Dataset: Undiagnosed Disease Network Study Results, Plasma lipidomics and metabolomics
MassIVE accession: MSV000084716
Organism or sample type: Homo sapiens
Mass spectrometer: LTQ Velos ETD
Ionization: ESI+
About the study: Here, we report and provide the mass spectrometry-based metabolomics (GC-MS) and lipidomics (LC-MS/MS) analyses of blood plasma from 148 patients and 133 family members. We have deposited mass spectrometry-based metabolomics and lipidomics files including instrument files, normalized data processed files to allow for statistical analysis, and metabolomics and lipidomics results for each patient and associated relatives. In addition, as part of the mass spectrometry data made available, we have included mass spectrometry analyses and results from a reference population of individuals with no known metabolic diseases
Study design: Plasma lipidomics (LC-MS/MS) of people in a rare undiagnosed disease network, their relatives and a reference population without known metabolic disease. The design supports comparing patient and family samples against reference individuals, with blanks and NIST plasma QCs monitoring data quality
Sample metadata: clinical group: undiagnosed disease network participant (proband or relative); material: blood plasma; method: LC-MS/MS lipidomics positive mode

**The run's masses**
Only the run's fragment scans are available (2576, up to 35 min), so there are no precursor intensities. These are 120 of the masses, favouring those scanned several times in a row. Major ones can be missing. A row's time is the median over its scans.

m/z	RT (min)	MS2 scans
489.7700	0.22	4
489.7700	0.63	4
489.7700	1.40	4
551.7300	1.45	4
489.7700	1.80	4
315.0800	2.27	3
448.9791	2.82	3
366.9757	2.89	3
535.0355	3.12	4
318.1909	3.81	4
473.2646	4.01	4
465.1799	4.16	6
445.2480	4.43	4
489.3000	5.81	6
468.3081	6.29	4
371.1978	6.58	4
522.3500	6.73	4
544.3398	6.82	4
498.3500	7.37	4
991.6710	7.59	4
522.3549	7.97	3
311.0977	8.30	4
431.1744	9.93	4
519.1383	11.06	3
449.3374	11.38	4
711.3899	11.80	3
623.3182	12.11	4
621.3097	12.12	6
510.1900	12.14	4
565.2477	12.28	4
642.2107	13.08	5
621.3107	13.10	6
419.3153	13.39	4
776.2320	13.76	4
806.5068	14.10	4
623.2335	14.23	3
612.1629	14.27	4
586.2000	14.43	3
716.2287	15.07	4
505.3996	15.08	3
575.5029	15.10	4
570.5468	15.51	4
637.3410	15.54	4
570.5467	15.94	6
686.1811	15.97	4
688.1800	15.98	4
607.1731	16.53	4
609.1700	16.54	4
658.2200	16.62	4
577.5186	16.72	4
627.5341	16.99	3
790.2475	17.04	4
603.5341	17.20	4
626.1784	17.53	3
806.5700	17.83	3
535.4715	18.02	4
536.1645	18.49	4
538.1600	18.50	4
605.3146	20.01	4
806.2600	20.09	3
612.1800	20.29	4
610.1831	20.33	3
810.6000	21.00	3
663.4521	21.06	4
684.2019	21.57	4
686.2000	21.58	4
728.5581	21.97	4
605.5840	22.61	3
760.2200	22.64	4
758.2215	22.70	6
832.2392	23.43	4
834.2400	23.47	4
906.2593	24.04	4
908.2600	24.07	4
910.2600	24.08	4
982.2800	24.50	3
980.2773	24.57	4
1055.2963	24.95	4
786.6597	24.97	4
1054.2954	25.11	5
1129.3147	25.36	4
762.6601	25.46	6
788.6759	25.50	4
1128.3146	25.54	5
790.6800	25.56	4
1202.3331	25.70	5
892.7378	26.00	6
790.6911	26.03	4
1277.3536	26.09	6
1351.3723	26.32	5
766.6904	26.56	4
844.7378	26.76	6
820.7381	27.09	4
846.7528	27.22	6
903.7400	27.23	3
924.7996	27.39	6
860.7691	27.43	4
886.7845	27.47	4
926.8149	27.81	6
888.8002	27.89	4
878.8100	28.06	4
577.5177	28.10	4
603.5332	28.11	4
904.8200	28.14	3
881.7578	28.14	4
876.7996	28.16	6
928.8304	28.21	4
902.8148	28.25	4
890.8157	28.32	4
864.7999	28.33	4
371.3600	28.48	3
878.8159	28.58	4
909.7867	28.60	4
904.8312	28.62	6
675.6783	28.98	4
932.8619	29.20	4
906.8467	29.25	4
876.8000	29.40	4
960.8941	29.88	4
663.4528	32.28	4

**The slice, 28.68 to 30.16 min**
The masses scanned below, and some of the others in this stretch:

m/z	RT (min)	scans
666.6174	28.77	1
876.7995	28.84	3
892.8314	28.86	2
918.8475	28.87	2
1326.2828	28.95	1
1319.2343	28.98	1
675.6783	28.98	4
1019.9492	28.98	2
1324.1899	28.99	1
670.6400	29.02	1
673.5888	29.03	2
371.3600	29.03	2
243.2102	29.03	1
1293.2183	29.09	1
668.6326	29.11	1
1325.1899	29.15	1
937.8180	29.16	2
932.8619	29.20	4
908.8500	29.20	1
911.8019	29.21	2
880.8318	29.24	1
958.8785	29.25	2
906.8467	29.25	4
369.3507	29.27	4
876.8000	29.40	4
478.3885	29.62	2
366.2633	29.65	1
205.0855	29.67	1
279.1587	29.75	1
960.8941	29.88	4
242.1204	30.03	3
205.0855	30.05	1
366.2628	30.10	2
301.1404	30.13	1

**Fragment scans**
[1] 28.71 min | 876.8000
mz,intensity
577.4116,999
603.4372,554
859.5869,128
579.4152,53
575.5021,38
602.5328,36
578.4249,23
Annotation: Ion formula probably C55H106NO6+. Some main peaks are unassigned, so the spectrum may be mixed.

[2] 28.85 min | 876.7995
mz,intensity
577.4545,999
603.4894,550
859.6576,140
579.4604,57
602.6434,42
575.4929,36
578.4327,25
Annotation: Composition C55H106NO6+; not identified further. A better scan would help confirm this. Some main peaks are unassigned, so the spectrum may be mixed.

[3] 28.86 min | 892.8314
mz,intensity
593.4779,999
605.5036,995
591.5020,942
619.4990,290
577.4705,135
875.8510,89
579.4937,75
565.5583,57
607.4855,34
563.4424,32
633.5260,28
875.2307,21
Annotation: Ion formula probably C56H110NO6+. A better scan would help confirm this. Some main peaks are unassigned, so the spectrum may be mixed.

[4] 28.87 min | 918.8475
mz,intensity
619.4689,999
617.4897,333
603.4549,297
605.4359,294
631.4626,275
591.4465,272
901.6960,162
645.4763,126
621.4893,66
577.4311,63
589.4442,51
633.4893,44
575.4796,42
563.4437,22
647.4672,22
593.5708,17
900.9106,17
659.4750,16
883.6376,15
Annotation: Ion formula probably C58H112NO6+. Some main peaks are unassigned, so the spectrum may be mixed.

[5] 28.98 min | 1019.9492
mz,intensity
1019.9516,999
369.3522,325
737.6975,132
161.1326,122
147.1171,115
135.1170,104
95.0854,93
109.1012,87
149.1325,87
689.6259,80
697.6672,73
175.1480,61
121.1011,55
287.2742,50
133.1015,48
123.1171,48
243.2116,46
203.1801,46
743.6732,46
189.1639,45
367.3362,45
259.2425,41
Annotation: C72H123O2+; most likely C72H122O2 as [M+H]+. No structure assigned. A better scan would help confirm this.
Chance of each structure for C72H122O2 [M+H]+: CC(C)CCCC(C)C1CCC2C3CC=C4CC(CCCCCCCCC=CCCCCCCCC(=O)OC5CCC6(C)C(=CCC7C6CCC6(C)C(C(C)CCCC(C)C)CCC76)C5)CCC4(C)C3CCC12C 25% | not listed 75%
Peak assignments: 95.0854 = C7H11+ | 109.1012 = C8H13+ | 121.1011 = C9H13+ | 123.1171 = C9H15+ | 133.1015 = C10H13+ | 135.1170 = C10H15+ | 147.1171 = C11H15+ | 149.1325 = C11H17+ | 161.1326 = C12H17+ | 175.1480 = C13H19+ | 189.1639 = C14H21+ | 203.1801 = C15H23+ | 243.2116 = C18H27+ | 259.2425 = C19H31+ | 287.2742 = C21H35+ | 367.3362 = C27H43+ | 369.3522 = C27H45+ | 689.6259 = C48H81O2+ | 697.6672 = C51H85+ | 737.6975 = C54H89+ | 743.6732 = C52H87O2+ | 1019.9516 = C72H123O2+ precursor

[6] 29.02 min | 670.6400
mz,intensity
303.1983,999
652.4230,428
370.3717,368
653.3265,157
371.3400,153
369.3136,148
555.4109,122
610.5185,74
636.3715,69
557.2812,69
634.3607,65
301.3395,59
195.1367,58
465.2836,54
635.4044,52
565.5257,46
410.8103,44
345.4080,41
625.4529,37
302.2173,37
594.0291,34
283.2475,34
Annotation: Ion formula probably C45H82NO2+. What was isolated is the M+2 isotope of that ion.

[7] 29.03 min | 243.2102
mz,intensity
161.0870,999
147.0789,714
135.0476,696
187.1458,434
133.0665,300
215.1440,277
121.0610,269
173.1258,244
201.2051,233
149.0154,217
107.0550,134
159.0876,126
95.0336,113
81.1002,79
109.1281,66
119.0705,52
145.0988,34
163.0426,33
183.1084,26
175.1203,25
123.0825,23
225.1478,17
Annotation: Composition C18H27+; not identified further. A better scan would help confirm this. Some main peaks are unassigned, so the spectrum may be mixed.

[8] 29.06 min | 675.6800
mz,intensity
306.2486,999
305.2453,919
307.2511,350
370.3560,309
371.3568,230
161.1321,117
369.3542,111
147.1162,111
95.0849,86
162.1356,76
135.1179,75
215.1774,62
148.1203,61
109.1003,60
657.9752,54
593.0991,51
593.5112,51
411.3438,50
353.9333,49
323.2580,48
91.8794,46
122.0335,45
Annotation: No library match. No confident formula. Low-mass fragments fit 161.1321 C12H17+, 95.0849 C7H11+.

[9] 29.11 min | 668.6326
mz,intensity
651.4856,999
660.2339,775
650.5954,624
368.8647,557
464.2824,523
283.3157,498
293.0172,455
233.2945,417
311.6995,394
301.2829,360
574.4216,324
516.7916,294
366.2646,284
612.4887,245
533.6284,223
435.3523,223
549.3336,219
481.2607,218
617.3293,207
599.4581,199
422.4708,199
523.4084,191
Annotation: Composition C45H82NO2+; not identified further. A better scan would help confirm this.

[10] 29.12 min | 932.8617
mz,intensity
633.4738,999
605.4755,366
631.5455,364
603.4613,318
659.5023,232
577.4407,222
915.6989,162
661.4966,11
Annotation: Composition C59H114NO6+; not identified further. A better scan would help confirm this. Some main peaks are unassigned, so the spectrum may be mixed.

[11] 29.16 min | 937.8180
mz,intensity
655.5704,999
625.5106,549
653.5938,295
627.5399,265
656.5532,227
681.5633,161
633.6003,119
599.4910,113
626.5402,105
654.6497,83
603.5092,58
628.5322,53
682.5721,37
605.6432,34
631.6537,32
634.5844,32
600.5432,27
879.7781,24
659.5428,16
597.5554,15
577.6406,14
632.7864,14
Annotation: Composition C59H110NaO6+; not identified further. A better scan would help confirm this.

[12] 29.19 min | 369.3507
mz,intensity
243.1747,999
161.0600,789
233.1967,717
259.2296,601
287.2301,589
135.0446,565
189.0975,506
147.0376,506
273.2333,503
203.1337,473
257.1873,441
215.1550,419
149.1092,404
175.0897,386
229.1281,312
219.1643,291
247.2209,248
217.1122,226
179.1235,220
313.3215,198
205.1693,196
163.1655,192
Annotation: Ion formula probably C27H45+. A better scan would help confirm this. Some main peaks are unassigned, so the spectrum may be mixed.

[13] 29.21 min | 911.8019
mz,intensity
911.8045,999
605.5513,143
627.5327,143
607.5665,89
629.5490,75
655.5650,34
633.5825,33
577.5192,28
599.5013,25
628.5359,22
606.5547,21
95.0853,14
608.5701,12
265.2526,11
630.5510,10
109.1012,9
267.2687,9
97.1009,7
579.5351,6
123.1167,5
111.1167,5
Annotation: C57H108NaO6+; most likely C57H108O6 as [M+Na]+. No structure assigned. Class: Glycerolipids.
Peak assignments: 95.0853 = C7H11+ | 97.1009 = C7H13+ | 109.1012 = C8H13+ | 265.2526 = C18H33O+ | 267.2687 = C18H35O+ | 577.5192 = C37H69O4+ | 579.5351 = C37H71O4+ | 599.5013 = C37H68NaO4+ | 605.5513 = C39H73O4+ | 607.5665 = C39H75O4+ | 627.5327 = C39H72NaO4+ | 633.5825 = C41H77O4+ | 655.5650 = C41H76NaO4+ | 911.8045 = C57H108NaO6+ precursor

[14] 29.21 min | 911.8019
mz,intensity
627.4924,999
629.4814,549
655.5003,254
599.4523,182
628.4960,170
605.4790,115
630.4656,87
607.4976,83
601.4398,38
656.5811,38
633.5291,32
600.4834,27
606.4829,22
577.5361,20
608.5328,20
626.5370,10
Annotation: Composition C57H108NaO6+; not identified further. A better scan would help confirm this.

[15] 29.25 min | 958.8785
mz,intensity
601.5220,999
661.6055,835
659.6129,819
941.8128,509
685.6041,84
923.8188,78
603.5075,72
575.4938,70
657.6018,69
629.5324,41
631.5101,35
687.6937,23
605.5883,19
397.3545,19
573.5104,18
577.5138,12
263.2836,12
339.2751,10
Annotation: Ion formula probably C61H116NO6+. A better scan would help confirm this.

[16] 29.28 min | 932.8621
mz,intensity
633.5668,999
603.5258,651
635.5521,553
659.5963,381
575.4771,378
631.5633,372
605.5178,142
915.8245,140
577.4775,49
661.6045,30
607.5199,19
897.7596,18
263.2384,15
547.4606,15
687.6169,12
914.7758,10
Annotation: Composition C59H114NO6+; not identified further.

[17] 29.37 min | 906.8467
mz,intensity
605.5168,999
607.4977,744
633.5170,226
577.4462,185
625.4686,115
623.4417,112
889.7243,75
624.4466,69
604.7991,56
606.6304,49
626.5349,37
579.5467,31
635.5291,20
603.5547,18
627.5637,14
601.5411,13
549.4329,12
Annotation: Appears at about the same time as scan 13, and the two masses fit one molecule, C57H108O6, as [M+Na]+ there and [M+NH4]+ here. The ion is then C57H112NO6+.

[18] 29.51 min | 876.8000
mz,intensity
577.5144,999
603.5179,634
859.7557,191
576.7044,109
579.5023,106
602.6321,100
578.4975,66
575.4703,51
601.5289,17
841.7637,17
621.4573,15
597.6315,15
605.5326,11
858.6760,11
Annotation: Composition C55H106NO6+; not identified further.

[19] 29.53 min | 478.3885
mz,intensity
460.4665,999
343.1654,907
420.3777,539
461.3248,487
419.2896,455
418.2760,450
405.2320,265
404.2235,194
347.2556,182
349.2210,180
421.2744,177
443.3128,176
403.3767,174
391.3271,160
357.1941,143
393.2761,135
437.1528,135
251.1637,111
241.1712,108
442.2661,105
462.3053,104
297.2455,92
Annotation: Ion formula probably C29H52NO4+. Some main peaks are unassigned, so the spectrum may be mixed.

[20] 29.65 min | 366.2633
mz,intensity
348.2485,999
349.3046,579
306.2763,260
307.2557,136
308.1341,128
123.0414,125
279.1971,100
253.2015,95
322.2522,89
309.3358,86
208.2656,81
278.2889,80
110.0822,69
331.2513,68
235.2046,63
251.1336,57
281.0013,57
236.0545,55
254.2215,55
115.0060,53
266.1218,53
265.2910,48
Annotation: Ion formula probably C21H36NO4+.

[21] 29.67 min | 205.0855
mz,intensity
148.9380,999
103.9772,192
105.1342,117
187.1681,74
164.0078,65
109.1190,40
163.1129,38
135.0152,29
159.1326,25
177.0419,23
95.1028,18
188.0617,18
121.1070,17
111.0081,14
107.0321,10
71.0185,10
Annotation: Composition C12H13O3+; not identified further. A better scan would help confirm this. Some main peaks are unassigned, so the spectrum may be mixed.

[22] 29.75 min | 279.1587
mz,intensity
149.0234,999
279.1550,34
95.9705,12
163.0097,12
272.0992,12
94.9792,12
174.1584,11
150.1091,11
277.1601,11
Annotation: C16H23O4+; most likely C16H22O4 as [M+H]+. No structure assigned.
Chance of each structure for C16H22O4 [M+H]+: Dibutyl phthalate, CCCCOC(=O)c1ccccc1C(=O)OCCCC 29% | Diisobutyl phthalate, CC(C)COC(=O)c1ccccc1C(=O)OCC(C)C 7% | Octyl hydrogen phthalate, CCCCCCCCOC(=O)c1ccccc1C(=O)O 7% | not listed 57%
Peak assignments: 149.0234 = C8H5O3+ loss of C8H18O

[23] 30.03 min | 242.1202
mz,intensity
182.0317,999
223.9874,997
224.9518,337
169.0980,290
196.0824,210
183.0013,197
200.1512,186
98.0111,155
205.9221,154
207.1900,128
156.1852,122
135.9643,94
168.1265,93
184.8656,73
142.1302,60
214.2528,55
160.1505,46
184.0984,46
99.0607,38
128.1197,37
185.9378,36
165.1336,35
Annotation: Ion formula probably C12H20NO2S+. A better scan would help confirm this. Some main peaks are unassigned, so the spectrum may be mixed.

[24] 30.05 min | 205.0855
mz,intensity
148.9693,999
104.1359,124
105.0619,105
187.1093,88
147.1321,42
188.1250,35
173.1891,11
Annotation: Ion formula probably C12H13O3+. A better scan would help confirm this. Some main peaks are unassigned, so the spectrum may be mixed.

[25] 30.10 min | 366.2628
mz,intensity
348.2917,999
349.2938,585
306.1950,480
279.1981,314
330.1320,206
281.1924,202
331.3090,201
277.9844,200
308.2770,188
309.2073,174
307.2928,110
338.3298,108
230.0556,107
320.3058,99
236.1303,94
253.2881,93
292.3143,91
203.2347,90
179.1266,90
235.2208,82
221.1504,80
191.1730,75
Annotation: Ion formula probably C21H36NO4+. A better scan would help confirm this. Some main peaks are unassigned, so the spectrum may be mixed.

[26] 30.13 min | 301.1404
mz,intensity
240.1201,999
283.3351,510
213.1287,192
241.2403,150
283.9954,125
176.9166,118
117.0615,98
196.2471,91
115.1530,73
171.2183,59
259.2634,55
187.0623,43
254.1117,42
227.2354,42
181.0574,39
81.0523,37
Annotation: Ion formula probably C16H22NaO4+. A better scan would help confirm this.

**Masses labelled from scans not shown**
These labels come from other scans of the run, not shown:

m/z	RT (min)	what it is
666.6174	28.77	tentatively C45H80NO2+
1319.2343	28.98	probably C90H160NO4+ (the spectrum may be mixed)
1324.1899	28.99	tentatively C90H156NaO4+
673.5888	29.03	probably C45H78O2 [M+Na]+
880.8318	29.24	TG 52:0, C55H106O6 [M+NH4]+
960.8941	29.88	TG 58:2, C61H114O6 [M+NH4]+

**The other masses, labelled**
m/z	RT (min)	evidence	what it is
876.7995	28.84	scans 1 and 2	tentatively C55H106NO6+ (the spectrum may be mixed)
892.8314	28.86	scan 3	tentatively C56H110NO6+ (the spectrum may be mixed)
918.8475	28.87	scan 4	tentatively C58H112NO6+ (the spectrum may be mixed)
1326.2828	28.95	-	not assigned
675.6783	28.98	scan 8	not assigned
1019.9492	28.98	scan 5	probably C72H122O2 [M+H]+
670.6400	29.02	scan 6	perhaps an isotope peak of C45H82NO2+
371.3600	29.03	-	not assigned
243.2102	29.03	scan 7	probably C18H27+ (the spectrum may be mixed)
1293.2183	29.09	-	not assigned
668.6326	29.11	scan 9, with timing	probably [M+NH4]+ of the molecule that gives 673.5888 (C45H78O2)
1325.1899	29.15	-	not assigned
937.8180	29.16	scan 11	probably C59H110NaO6+
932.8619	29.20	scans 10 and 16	probably C59H114NO6+ (the spectrum may be mixed)
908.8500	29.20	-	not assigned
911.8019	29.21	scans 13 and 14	probably C57H108O6 [M+Na]+
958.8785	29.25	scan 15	tentatively C61H116NO6+
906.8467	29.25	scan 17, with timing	probably [M+NH4]+ of the molecule that gives 911.8019 (C57H108O6)
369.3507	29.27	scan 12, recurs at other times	tentatively C27H45+ (the spectrum may be mixed) (perhaps background, or a peak's tail)
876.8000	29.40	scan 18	probably C55H106NO6+
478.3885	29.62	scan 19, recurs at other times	tentatively C29H52NO4+ (the spectrum may be mixed) (perhaps background, or a peak's tail)
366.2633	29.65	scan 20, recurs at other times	tentatively C21H36NO4+ (perhaps background, or a peak's tail)
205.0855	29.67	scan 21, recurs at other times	probably C12H13O3+ (the spectrum may be mixed) (perhaps background, or a peak's tail)
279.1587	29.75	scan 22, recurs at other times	probably C16H22O4 [M+H]+ (perhaps background, or a peak's tail)
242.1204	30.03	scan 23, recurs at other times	tentatively C12H20NO2S+ (the spectrum may be mixed) (perhaps background, or a peak's tail)
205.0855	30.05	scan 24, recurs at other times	tentatively C12H13O3+ (the spectrum may be mixed) (perhaps background, or a peak's tail)
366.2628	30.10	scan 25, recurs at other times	tentatively C21H36NO4+ (the spectrum may be mixed) (perhaps background, or a peak's tail)
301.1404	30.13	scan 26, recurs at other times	tentatively C16H22NaO4+ (perhaps background, or a peak's tail)

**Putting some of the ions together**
- At 29.03 min, 2 masses probably come from one molecule, C45H78O2: 673.5888 [M+Na]+ and 668.6326 [M+NH4]+.
- At 29.21 min, 2 masses probably come from one molecule, C57H108O6: 911.8019 [M+Na]+ and 906.8467 [M+NH4]+.